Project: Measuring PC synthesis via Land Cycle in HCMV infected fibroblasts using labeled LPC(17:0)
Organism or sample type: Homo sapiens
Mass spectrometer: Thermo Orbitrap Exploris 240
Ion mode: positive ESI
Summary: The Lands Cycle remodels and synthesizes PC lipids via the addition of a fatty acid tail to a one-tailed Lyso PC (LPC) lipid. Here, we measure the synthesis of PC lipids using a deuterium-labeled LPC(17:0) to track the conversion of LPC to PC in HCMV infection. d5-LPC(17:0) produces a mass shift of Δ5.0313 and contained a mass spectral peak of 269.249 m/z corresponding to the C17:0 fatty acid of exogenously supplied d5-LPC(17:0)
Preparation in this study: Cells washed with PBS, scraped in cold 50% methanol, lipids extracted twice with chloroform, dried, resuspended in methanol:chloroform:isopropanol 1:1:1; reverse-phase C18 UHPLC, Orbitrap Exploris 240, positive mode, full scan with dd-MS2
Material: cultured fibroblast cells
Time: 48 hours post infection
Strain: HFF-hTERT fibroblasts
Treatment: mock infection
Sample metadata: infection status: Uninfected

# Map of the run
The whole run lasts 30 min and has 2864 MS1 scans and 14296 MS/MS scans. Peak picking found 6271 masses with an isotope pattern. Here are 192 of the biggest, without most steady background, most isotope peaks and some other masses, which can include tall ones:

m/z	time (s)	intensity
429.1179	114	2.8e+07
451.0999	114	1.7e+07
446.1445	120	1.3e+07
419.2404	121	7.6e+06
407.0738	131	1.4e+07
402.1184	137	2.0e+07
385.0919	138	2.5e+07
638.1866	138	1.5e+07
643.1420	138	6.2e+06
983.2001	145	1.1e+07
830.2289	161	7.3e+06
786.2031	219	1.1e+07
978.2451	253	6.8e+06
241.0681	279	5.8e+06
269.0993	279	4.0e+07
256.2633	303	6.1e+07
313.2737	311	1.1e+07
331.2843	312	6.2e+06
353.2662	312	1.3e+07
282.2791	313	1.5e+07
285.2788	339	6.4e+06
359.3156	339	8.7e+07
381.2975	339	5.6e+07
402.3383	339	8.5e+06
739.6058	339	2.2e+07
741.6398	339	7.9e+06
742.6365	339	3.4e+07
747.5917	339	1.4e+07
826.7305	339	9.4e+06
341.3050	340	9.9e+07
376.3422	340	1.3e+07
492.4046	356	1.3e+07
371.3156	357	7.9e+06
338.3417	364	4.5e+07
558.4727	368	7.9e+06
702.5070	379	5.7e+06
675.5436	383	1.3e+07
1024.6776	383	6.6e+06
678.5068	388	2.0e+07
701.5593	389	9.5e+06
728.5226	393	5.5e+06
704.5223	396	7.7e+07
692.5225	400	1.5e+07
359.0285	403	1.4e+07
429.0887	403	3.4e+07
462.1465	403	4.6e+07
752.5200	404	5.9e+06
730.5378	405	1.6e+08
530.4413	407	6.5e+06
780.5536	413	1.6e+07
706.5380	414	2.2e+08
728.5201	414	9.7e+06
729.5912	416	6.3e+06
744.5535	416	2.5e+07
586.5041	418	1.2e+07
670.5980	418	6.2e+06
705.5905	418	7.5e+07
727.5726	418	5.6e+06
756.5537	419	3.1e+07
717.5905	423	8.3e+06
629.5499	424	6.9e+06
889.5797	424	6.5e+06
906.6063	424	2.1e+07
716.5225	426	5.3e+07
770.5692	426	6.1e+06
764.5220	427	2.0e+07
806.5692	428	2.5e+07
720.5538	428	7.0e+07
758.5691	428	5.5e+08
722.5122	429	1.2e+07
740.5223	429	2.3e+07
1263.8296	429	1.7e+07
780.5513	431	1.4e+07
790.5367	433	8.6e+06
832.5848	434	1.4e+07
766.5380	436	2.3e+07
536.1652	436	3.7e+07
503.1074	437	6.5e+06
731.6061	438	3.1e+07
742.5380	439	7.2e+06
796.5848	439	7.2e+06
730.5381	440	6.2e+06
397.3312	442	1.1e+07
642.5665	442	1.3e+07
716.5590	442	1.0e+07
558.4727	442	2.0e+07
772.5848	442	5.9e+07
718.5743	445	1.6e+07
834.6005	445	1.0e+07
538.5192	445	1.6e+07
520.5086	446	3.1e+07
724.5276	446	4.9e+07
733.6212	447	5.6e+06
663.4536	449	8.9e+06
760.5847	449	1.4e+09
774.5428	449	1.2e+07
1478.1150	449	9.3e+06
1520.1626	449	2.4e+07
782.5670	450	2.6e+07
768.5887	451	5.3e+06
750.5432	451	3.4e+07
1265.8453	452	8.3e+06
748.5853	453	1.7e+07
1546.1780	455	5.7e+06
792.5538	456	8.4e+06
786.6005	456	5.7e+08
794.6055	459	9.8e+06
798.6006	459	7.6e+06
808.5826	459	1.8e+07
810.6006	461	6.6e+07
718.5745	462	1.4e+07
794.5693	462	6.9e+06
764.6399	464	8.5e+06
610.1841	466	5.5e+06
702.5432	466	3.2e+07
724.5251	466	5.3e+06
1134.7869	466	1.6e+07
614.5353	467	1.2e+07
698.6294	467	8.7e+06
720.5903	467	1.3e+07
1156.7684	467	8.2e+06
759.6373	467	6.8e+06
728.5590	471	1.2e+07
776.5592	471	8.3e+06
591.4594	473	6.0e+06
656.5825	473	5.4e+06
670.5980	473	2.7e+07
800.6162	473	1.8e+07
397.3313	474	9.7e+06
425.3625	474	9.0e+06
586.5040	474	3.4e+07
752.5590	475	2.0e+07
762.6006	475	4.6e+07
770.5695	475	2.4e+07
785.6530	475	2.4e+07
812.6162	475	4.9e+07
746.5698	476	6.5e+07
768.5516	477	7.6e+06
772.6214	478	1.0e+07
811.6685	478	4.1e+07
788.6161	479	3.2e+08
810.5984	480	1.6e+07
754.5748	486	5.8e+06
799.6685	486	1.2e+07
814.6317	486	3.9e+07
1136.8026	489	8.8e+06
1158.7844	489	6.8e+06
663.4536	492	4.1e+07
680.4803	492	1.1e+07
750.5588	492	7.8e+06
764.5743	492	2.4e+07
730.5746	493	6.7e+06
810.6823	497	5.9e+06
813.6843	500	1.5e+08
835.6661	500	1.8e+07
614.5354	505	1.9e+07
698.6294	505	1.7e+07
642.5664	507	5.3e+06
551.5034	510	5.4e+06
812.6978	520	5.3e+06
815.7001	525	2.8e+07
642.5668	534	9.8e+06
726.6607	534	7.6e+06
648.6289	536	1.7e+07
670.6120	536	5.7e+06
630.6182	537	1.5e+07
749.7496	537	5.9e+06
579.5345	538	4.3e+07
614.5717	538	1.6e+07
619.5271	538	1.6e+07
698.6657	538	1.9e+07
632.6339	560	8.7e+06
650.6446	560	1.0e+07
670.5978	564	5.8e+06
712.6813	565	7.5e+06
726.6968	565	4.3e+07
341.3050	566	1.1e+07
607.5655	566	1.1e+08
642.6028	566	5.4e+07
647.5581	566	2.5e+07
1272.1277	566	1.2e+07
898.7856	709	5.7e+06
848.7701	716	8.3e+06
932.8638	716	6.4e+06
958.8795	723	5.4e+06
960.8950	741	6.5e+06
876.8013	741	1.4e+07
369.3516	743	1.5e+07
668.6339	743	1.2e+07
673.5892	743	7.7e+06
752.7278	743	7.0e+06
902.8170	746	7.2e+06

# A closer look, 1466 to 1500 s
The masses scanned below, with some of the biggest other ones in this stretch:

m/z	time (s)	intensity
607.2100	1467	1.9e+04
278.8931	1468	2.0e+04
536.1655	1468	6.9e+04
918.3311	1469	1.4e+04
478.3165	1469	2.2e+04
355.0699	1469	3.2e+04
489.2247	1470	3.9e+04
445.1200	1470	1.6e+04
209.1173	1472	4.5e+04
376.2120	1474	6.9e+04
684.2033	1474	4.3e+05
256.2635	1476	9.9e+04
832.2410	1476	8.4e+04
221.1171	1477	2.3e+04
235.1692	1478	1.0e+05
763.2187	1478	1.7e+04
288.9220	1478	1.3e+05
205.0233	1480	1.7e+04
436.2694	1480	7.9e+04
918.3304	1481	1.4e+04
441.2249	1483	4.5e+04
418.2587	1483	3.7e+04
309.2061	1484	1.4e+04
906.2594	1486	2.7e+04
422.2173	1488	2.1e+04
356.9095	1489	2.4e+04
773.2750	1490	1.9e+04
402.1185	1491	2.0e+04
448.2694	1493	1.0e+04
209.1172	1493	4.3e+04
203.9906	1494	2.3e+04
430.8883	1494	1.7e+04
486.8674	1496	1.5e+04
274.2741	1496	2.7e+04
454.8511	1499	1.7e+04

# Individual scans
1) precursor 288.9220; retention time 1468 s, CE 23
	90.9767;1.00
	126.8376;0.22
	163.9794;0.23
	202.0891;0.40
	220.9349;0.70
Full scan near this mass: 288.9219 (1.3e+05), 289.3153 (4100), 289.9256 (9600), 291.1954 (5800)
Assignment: Reads as inorganic or metal-containing ion. Confidence 0.65.

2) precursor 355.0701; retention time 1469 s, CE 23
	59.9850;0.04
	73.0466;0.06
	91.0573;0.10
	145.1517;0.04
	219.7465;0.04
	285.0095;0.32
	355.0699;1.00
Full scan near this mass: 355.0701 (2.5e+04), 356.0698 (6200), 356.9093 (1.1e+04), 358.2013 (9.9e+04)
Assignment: Reads as siloxane background ion. Confidence 0.95.

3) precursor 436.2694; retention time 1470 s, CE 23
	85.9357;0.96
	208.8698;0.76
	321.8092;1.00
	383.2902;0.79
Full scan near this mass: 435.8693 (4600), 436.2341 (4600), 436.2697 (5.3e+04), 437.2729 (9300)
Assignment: Tentative composition C24H38NO6+. This ion alone may not settle the call. Some main peaks are unassigned, so the spectrum may be mixed.

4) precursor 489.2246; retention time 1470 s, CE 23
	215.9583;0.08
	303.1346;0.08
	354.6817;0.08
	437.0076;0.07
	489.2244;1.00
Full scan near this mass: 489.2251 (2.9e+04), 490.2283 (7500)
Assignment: Tentative composition C28H34NaO6+.

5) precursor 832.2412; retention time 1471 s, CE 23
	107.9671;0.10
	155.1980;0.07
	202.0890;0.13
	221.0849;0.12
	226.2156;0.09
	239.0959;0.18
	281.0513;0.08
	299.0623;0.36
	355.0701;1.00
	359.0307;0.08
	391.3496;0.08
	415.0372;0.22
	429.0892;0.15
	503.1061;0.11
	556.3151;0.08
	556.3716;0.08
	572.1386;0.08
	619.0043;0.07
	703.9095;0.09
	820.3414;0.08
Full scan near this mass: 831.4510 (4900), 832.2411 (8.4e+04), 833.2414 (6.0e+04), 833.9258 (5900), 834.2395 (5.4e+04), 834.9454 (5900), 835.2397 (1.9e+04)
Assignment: Reads as siloxane background ion. A better scan would help confirm this. Confidence 0.93.

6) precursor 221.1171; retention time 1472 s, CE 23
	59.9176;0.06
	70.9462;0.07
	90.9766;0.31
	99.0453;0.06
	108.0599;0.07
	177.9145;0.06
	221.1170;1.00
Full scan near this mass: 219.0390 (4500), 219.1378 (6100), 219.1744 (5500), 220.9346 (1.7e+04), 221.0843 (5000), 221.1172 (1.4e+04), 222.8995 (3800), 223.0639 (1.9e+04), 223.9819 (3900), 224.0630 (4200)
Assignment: Tentative composition C13H17O3+. May be an in-source fragment. The spectrum may be mixed.

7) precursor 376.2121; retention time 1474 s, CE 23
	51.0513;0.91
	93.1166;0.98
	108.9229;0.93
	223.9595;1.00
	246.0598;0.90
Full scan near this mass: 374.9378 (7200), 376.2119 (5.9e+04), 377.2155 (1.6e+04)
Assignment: Tentative composition C21H30NO5+. Some main peaks are unassigned, so the spectrum may be mixed.

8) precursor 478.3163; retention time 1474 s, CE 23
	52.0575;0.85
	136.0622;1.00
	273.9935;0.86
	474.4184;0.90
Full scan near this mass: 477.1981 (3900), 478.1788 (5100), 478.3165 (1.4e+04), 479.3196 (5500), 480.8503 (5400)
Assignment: Tentative composition C27H44NO6+. A better scan would help confirm this. Some main peaks are unassigned, so the spectrum may be mixed.

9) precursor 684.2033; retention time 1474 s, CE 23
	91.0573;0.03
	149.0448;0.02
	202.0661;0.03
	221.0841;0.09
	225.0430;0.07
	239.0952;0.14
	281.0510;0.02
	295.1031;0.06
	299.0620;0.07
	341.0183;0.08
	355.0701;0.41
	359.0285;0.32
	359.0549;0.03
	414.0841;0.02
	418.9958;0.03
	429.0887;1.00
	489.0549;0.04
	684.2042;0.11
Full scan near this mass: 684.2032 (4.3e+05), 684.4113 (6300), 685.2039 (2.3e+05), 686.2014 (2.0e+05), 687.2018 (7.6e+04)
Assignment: Reads as siloxane background ion. Confidence 0.95.

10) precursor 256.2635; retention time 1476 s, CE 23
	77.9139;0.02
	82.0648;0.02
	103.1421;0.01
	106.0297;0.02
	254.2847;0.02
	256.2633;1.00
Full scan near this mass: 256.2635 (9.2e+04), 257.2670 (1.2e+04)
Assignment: Tentative composition C16H34NO+.

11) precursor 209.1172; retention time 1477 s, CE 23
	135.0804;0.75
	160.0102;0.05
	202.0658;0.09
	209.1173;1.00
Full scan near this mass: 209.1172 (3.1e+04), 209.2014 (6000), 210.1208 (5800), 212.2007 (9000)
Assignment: Ion C12H17O3+, likely [M+H]+ of C12H16O3; structure open. Confidence 0.72.
Peak formulas, by exact mass:
  135.0804 = C9H11O+
  209.1173 = precursor
Ranked candidates for C12H16O3 [M+H]+:
  ethyl 2-(4-methoxyphenyl)propanoate, CCOC(=O)C(C)c1ccc(OC)cc1: 10%
  other: 90%

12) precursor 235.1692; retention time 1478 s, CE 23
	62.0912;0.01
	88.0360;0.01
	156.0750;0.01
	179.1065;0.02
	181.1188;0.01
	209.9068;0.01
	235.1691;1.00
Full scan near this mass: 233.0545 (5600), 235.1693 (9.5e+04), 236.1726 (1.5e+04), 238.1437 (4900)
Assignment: Tentative composition C15H23O2+.

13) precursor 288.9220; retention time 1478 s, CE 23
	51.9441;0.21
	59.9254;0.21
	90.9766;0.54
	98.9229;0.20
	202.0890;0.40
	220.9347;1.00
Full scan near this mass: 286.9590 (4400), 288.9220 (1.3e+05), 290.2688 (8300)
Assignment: Reads as inorganic or metal-containing ion. Confidence 0.65.

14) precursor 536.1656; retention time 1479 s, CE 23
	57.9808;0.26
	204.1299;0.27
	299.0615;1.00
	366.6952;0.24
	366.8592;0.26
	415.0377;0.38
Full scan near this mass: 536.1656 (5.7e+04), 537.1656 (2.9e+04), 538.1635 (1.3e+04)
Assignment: Reads as siloxane background ion. A better scan would help confirm this. Confidence 0.93.

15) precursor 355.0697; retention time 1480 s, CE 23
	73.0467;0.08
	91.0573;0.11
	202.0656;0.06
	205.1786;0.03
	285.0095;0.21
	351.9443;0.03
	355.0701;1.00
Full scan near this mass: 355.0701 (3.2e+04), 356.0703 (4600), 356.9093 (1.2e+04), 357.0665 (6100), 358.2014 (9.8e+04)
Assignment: Reads as siloxane background ion. Confidence 0.95.

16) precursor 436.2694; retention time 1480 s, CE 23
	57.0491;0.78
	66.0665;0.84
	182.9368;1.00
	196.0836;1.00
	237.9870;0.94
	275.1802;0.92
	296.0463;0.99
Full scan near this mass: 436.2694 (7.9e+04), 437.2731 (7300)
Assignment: Tentative composition C24H38NO6+. A better scan would help confirm this. Some main peaks are unassigned, so the spectrum may be mixed.

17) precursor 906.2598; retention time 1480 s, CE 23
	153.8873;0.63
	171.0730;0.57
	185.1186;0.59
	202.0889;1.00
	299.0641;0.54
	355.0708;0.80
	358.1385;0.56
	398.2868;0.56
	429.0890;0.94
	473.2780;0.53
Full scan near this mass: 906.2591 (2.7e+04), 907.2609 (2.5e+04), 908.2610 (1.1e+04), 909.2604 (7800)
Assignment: Reads as siloxane background ion. A better scan would help confirm this. Confidence 0.93.

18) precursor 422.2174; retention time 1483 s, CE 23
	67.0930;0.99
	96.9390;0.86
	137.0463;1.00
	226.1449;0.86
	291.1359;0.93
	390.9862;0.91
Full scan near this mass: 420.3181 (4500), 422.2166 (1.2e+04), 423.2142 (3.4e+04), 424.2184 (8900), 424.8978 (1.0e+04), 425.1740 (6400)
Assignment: Tentative composition C22H32NO7+.

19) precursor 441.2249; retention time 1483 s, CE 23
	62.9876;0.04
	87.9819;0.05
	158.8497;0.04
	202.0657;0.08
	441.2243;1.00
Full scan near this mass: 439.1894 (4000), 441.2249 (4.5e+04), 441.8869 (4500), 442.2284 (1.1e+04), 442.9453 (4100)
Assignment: Tentative composition C24H34NaO6+. This ion alone may not settle the call.

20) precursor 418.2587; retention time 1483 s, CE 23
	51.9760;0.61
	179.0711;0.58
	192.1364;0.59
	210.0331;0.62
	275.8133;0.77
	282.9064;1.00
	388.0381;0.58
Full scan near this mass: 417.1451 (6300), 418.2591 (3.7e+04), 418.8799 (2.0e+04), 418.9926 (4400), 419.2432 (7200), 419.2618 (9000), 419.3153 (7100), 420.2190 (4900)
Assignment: Tentative composition C24H36NO5+. This ion alone may not settle the call. Some main peaks are unassigned, so the spectrum may be mixed.

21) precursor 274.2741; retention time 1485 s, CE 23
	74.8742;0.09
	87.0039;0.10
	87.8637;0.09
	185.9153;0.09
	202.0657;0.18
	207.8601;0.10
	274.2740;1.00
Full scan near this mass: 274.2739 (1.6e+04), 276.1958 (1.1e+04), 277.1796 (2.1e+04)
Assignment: Tentative composition C16H36NO2+.

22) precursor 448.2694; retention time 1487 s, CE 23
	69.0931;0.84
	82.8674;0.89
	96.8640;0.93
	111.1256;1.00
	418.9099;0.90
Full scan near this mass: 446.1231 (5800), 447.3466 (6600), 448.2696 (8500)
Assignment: Tentative composition C25H38NO6+. Some main peaks are unassigned, so the spectrum may be mixed.

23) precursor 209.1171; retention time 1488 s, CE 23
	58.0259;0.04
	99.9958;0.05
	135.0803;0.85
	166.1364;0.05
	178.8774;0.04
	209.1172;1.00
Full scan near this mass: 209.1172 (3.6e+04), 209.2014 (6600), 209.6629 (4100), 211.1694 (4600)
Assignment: Ion C12H17O3+, likely [M+H]+ of C12H16O3; structure open. Confidence 0.78.
Peak formulas, by exact mass:
  135.0803 = C9H11O+
  209.1172 = precursor

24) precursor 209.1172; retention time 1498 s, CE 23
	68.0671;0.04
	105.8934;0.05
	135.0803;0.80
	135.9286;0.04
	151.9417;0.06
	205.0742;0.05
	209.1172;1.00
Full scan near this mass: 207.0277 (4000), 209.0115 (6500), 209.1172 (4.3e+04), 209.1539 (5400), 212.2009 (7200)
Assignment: The ion is C12H17O3+. Confidence 0.97.
Peak formulas, by exact mass:
  135.0803 = C9H11O+
  209.1172 = precursor

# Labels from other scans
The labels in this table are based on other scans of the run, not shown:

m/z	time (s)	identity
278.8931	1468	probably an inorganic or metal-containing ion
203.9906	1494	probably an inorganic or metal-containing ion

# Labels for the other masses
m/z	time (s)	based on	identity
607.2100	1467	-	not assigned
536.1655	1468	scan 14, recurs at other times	probably a siloxane background ion (perhaps background, or a peak's tail)
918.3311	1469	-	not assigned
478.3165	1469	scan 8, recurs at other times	tentatively C27H44NO6+ (the spectrum may be mixed) (perhaps background, or a peak's tail)
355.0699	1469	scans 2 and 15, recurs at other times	probably a siloxane background ion (perhaps background, or a peak's tail)
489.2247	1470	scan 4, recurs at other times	tentatively C28H34NaO6+ (perhaps background, or a peak's tail)
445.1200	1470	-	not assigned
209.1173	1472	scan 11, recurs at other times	probably C12H16O3 [M+H]+ (perhaps background, or a peak's tail)
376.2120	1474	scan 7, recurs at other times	tentatively C21H30NO5+ (the spectrum may be mixed) (perhaps background, or a peak's tail)
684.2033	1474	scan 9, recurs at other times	probably a siloxane background ion (perhaps background, or a peak's tail)
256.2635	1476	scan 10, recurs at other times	tentatively C16H34NO+ (perhaps background, or a peak's tail)
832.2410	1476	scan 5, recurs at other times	probably a siloxane background ion (perhaps background, or a peak's tail)
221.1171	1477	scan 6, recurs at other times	tentatively C13H17O3+ (the spectrum may be mixed) (perhaps background, or a peak's tail)
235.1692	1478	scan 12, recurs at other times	tentatively C15H23O2+ (perhaps background, or a peak's tail)
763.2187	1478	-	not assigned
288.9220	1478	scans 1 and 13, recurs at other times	probably an inorganic or metal-containing ion (perhaps background, or a peak's tail)
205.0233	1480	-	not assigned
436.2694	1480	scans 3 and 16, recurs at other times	tentatively C24H38NO6+ (the spectrum may be mixed) (perhaps background, or a peak's tail)
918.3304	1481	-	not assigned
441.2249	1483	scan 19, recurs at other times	tentatively C24H34NaO6+ (perhaps background, or a peak's tail)
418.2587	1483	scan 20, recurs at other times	tentatively C24H36NO5+ (the spectrum may be mixed) (perhaps background, or a peak's tail)
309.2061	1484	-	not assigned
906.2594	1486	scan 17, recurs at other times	probably a siloxane background ion (perhaps background, or a peak's tail)
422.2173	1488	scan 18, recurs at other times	tentatively C22H32NO7+ (perhaps background, or a peak's tail)
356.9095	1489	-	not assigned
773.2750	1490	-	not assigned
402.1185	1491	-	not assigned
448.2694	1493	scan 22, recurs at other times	tentatively C25H38NO6+ (the spectrum may be mixed) (perhaps background, or a peak's tail)
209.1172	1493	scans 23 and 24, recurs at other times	probably C12H16O3 [M+H]+ (perhaps background, or a peak's tail)
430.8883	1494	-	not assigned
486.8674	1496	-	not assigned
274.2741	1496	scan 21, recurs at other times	tentatively C16H36NO2+ (perhaps background, or a peak's tail)
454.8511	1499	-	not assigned